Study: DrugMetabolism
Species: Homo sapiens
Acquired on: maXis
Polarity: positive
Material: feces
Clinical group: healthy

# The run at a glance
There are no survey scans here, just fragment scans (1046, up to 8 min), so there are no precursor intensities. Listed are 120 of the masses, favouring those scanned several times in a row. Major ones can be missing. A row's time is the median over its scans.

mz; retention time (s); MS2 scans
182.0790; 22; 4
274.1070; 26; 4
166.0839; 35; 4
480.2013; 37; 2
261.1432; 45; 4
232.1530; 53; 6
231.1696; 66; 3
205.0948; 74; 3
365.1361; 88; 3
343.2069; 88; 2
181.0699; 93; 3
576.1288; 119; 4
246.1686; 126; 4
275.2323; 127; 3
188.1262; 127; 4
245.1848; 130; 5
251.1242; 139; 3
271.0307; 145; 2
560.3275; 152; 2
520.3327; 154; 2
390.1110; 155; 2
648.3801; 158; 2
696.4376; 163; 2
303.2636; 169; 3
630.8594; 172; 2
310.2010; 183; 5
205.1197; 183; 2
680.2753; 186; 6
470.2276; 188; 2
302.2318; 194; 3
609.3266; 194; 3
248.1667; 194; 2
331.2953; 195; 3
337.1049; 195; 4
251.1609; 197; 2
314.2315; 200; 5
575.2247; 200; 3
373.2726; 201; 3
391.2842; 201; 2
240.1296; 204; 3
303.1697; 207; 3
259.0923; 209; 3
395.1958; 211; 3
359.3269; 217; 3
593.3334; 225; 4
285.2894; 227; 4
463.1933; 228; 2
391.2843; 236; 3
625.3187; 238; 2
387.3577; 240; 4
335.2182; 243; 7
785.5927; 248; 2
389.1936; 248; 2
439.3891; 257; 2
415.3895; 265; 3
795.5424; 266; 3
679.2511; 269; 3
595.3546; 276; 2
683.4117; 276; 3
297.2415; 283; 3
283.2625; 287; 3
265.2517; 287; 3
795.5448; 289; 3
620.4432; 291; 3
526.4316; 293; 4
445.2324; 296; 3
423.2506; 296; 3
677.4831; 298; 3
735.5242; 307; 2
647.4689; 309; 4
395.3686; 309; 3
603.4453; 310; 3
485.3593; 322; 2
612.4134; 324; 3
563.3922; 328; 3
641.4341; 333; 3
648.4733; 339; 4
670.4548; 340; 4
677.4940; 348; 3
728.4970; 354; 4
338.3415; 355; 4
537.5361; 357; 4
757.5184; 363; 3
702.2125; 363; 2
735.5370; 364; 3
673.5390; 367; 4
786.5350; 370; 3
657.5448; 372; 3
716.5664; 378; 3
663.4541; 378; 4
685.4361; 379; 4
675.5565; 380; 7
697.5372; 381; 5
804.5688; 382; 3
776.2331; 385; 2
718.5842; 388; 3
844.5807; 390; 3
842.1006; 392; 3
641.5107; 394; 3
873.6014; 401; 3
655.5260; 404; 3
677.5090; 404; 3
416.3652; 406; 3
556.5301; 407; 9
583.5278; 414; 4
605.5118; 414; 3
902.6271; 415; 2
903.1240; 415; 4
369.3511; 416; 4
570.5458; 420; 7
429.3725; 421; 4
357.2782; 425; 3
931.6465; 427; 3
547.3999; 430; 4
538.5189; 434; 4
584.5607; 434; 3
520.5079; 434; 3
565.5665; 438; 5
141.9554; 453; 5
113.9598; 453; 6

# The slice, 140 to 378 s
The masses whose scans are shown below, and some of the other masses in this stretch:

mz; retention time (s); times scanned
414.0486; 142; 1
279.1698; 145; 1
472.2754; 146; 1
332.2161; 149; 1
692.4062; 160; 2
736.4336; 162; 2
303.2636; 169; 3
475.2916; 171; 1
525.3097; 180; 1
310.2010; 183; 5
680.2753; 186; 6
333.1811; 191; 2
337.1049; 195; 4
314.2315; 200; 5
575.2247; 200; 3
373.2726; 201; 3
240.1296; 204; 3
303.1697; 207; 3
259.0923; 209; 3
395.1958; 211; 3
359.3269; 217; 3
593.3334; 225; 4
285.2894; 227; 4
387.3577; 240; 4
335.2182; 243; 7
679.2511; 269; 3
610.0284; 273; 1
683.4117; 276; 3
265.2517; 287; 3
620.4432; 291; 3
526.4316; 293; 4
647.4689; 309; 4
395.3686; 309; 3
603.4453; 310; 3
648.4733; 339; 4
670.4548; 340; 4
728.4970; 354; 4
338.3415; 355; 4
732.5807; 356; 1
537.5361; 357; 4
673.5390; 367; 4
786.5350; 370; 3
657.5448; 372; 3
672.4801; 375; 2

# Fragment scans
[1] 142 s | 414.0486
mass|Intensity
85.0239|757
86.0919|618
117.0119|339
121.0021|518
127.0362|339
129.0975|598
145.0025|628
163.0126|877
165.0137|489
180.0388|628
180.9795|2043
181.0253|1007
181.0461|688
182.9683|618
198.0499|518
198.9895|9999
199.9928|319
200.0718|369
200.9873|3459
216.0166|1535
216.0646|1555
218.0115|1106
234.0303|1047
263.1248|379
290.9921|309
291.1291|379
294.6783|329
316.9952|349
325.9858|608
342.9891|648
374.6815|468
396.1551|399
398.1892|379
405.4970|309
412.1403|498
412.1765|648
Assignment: Tentatively Sucralose, OCC1OC(OC2(CCl)OC(CCl)C(O)C2O)C(O)C(O)C1Cl or a related isomer (C12H19Cl3O8, [M+NH4]+). Another ion of the same compound would help confirm this. Estimated probability 0.59.
Annotated peaks:
342.9891: C12H14Cl3O5+
234.0303: C6H14Cl2NO4+ (C6H9ClO4 lost)
218.0115: C9H10Cl2NO+
216.0166: C6H12Cl2NO3+ (C6H11ClO5 lost)
200.9873: C9H7Cl2O+
198.9895: C6H9Cl2O3+
198.0499: C6H13ClNO4+
182.9683: C4H4ClO6+
181.0253: C6H10ClO4+
180.9795: C6H7Cl2O2+

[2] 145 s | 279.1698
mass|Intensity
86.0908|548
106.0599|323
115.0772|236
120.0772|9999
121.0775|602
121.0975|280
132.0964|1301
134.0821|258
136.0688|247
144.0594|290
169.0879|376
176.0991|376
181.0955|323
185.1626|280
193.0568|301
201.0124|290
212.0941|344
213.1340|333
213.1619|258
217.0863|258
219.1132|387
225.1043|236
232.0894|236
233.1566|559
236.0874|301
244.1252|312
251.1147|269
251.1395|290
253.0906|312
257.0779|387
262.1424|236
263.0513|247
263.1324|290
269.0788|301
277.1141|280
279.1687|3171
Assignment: Likely formula C15H22N2O3 ([M+H]+, ion C15H23N2O3+). Estimated probability 0.94. Likely class: Carboxylic acids and derivatives.

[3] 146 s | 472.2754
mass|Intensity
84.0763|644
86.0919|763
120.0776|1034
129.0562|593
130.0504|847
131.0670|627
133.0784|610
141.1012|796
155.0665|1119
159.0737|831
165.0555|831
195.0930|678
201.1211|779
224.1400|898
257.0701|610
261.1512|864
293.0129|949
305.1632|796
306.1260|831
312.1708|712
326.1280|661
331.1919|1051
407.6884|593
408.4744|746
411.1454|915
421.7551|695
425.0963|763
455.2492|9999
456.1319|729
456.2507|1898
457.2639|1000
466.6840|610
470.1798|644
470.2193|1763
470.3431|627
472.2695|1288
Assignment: Neutral losses: NH3 to 455.2492. No confident formula. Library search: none.

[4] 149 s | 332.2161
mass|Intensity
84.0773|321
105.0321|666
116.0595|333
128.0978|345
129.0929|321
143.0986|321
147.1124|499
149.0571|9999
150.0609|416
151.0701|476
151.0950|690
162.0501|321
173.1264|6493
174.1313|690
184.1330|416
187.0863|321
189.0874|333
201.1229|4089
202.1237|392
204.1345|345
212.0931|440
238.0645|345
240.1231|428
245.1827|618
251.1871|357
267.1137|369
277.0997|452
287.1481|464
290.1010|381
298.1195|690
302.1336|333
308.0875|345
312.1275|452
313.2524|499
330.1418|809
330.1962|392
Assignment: Tentative composition C15H30N3O5+. The call may need more than this one scan. Estimated probability 0.60.
Annotated peaks:
245.1827: C12H25N2O3+ (C3H5NO2 lost)
240.1231: C12H18NO4+
201.1229: C9H17N2O3+ (C6H13NO2 lost)
184.1330: C10H18NO2+ (C5H12N2O3 lost)
173.1264: C8H17N2O2+ (C7H13NO3 lost)
151.0950: C6H15O4+ (C9H15N3O lost)
151.0701: C4H11N2O4+ (C11H19NO lost)
147.1124: C6H15N2O2+ (C9H15NO3 lost)
105.0321: C7H5O+
Possible structures for C15H29N3O5 [M+H]+ (probability):
Ser-Leu-Leu, CC(C)CC(NC(=O)C(CC(C)C)NC(=O)C(N)CO)C(=O)O, p=0.08
Ser-Ile-Leu, CCC(C)C(NC(=O)C(N)CO)C(=O)NC(CC(C)C)C(=O)O, p=0.03
something else, p=0.89

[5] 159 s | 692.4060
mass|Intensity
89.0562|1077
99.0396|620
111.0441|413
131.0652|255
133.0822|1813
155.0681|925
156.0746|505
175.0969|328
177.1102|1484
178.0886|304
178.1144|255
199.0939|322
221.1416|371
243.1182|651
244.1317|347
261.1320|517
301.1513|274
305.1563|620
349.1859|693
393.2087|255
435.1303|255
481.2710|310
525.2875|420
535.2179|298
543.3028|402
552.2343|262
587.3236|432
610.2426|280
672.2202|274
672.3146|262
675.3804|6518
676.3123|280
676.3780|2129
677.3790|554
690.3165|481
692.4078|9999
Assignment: Composition C30H62NO16+; not identified further. Estimated probability 0.95.
Annotated peaks:
692.4078: precursor
676.3780: C29H58NO16+ (CH4 lost)
675.3804: C30H59O16+ (NH3 lost)
587.3236: C26H51O14+ (C4H11NO2 lost)
543.3028: C24H47O13+ (C6H15NO3 lost)
535.2179: C20H39O16+ (C10H23N lost)
349.1859: C16H29O8+
305.1563: C14H25O7+
261.1320: C12H21O6+
244.1317: C15H18NO2+
243.1182: C19H15+
199.0939: C10H15O4+
177.1102: C8H17O4+
175.0969: C8H15O4+
155.0681: C8H11O3+
111.0441: C6H7O2+

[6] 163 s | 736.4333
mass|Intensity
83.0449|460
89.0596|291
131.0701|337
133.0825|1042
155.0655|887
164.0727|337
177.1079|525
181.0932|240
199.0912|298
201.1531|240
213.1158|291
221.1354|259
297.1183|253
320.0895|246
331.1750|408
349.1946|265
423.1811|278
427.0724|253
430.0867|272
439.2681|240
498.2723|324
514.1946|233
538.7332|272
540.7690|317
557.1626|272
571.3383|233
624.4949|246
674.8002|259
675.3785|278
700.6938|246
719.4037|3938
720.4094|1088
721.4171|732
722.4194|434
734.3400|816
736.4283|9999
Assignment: Neutral losses: NH3 to 719.4037. By mass alone: 89.0596 C4H9O2+. No confident formula. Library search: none.

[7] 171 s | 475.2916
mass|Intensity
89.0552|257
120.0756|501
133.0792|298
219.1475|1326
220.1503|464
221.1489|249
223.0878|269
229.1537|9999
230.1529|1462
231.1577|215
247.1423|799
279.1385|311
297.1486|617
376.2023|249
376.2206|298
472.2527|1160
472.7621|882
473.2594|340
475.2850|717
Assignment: Likely formula C25H38N4O5 ([M+H]+, ion C25H39N4O5+). Estimated probability 0.93.
Annotated peaks:
475.2850: precursor
297.1486: C19H21O3+ (C6H18N4O2 lost)
247.1423: C14H19N2O2+
230.1529: C15H20NO+
229.1537: C11H21N2O3+
219.1475: C13H19N2O+
120.0756: C3H10N3O2+
Possible structures for C25H38N4O5 [M+H]+ (probability):
CCC(C)C(NC(=O)C1CCCN1C(=O)C(Cc1ccccc1)NC(=O)C(N)C(C)C)C(=O)O (in silico), p=0.12
CC(C)CC(NC(=O)C1CCCN1C(=O)C(Cc1ccccc1)NC(=O)C(N)C(C)C)C(=O)O (in silico), p=0.05
something else, p=0.83

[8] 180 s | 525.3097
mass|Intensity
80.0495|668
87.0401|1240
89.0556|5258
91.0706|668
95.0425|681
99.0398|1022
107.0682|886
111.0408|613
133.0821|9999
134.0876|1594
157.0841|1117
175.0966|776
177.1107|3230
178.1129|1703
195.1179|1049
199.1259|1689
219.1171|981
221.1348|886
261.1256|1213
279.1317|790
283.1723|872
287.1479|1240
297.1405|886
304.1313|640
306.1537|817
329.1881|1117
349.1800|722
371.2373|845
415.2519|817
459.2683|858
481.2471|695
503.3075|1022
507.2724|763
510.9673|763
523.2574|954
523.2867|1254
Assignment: By mass alone: 107.0682 C4H11O3+, 80.0495 C5H6N+. No confident formula. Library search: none.

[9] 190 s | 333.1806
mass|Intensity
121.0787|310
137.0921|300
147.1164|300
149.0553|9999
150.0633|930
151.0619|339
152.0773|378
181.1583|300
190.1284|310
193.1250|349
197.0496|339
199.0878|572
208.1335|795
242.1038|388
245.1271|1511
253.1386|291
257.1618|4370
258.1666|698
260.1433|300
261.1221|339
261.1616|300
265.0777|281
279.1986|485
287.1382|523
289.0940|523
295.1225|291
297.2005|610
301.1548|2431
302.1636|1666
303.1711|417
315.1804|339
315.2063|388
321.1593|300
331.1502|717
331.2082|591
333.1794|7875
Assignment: Tentative composition C18H25N2O4+. Estimated probability 0.57.
Annotated peaks:
333.1794: precursor
303.1711: C17H23N2O3+ (CH2O lost)
301.1548: C17H21N2O3+ (CH4O lost)
287.1382: C16H19N2O3+ (C2H6O lost)
257.1618: C16H21N2O+ (C2H4O3 lost)
245.1271: C14H17N2O2+ (C4H8O2 lost)
208.1335: C12H18NO2+ (C6H7NO2 lost)
199.0878: C12H11N2O+ (C6H14O3 lost)
149.0553: C4H9N2O4+ (C14H16 lost)

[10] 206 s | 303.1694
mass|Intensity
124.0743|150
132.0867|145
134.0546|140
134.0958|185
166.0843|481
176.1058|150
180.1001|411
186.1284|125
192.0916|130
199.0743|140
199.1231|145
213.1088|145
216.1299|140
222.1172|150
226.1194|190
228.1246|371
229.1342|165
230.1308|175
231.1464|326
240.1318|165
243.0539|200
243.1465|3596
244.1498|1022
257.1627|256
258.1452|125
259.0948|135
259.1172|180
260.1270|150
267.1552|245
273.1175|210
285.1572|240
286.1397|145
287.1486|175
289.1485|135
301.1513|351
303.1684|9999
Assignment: Likely formula C17H22N2O3 ([M+H]+, ion C17H23N2O3+). Estimated probability 0.80.
Annotated peaks:
303.1684: precursor
286.1397: C17H20NO3+ (NH3 lost)
285.1572: C17H21N2O2+ (H2O lost)
260.1270: C15H18NO3+ (C2H5N lost)
257.1627: C16H21N2O+ (CH2O2 lost)
243.1465: C15H19N2O+ (C2H4O2 lost)
231.1464: C14H19N2O+ (C3H4O2 lost)
229.1342: C14H17N2O+ (C3H6O2 lost)
226.1194: C15H16NO+ (C2H7NO2 lost)
199.1231: C13H15N2+ (C4H8O3 lost)
180.1001: C10H14NO2+ (C7H9NO lost)
176.1058: C11H14NO+ (C6H9NO2 lost)
166.0843: C9H12NO2+ (C8H11NO lost)
134.0958: C9H12N+ (C8H11NO3 lost)
124.0743: C7H10NO+ (C10H13NO2 lost)

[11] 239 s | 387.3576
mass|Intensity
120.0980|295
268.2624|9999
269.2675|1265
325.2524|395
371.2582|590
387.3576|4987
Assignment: [M]+ of C22H47N2O3; probably CCCCCCCCCCCCCC(=O)NCCC[N+](C)(C)CC(O)CO or a near isomer. Estimated probability 0.79.
Annotated peaks:
387.3576: precursor
268.2624: C17H34NO+ (C5H13NO2 lost)

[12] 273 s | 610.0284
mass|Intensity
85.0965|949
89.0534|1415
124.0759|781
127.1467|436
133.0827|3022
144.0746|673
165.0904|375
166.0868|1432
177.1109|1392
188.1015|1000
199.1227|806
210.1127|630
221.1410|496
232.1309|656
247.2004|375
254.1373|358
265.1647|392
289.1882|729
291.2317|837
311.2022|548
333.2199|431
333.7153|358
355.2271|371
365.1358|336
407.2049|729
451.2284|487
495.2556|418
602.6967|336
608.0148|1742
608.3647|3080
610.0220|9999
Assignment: By mass alone: 144.0746 C5H10N3O2+, 127.1467 C9H19+. No confident formula. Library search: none.

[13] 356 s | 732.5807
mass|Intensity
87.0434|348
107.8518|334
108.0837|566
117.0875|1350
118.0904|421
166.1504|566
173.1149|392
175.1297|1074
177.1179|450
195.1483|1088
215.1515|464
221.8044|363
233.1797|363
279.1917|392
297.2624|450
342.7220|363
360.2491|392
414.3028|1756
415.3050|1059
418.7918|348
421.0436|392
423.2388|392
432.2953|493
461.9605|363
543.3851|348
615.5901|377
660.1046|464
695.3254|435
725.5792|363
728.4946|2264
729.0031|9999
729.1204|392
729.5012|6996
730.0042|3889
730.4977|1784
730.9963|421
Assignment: Likely formula C44H77NO7 ([M+H]+, ion C44H78NO7+). Some main peaks are unassigned, so the spectrum may be mixed.

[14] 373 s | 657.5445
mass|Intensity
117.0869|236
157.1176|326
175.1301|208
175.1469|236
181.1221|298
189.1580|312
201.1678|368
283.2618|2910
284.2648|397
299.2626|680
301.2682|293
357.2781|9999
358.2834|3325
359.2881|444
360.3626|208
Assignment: Likely formula C42H72O5 ([M+H]+, ion C42H73O5+). Estimated probability 0.91. Likely class: Steroids and steroid derivatives.
Annotated peaks:
357.2781: C24H37O2+
283.2618: C18H35O2+

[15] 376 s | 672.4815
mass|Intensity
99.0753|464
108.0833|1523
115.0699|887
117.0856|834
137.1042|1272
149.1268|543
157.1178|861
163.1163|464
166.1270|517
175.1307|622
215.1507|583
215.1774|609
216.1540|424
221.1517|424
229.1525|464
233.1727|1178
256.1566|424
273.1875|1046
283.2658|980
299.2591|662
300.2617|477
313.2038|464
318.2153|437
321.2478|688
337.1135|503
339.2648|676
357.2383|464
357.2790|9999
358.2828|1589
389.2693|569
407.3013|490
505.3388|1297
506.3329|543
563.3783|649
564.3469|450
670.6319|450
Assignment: Tentative composition C40H66NO7+. Estimated probability 0.53.
Annotated peaks:
389.2693: C24H37O4+
357.2790: C24H37O2+
357.2383: C23H33O3+
339.2648: C24H35O+
233.1727: C12H25O4+
221.1517: C14H21O2+
215.1774: C16H23+
175.1307: C9H19O3+

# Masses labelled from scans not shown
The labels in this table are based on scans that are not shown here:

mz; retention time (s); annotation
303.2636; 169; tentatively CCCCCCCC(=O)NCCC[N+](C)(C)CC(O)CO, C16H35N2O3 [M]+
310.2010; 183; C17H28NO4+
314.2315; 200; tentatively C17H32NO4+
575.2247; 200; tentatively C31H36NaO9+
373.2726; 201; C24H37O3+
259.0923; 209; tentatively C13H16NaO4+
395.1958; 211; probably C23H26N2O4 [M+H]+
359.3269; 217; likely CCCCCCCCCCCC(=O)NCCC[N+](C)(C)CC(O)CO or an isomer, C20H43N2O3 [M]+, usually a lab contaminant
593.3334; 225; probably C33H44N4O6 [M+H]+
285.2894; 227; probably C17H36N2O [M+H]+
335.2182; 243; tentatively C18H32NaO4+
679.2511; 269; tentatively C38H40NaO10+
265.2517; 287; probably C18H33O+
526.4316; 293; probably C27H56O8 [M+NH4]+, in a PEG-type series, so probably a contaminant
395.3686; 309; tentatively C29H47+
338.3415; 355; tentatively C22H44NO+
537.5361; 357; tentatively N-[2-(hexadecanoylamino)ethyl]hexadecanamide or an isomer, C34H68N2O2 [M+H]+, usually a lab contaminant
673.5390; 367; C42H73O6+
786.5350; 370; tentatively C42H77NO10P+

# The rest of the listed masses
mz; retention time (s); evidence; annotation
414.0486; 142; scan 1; tentatively Sucralose or an isomer, C12H19Cl3O8 [M+NH4]+
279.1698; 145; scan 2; probably C15H22N2O3 [M+H]+
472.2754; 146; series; likely an ethoxylated polymer, in a series with steps of C2H4O
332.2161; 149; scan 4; tentatively C15H30N3O5+
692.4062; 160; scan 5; C30H62NO16+, in a PEG-type series, so probably a contaminant
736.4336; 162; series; likely an ethoxylated polymer, in a series with steps of C2H4O
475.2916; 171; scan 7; probably C25H38N4O5 [M+H]+
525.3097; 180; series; likely an ethoxylated polymer, in a series with steps of C2H4O
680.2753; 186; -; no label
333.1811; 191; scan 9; tentatively C18H25N2O4+
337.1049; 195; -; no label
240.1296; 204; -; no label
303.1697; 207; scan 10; probably C17H22N2O3 [M+H]+
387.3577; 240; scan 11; likely CCCCCCCCCCCCCC(=O)NCCC[N+](C)(C)CC(O)CO or an isomer, C22H47N2O3 [M]+, usually a lab contaminant
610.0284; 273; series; likely an ethoxylated polymer, in a series with steps of C2H4O
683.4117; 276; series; likely an ethoxylated polymer, in a series with steps of C2H4O
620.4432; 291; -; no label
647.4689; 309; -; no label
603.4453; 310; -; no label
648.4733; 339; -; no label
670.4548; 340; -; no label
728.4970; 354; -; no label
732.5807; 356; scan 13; probably C44H77NO7 [M+H]+ (the spectrum may be mixed)
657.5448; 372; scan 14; probably C42H72O5 [M+H]+
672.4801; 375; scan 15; tentatively C40H66NO7+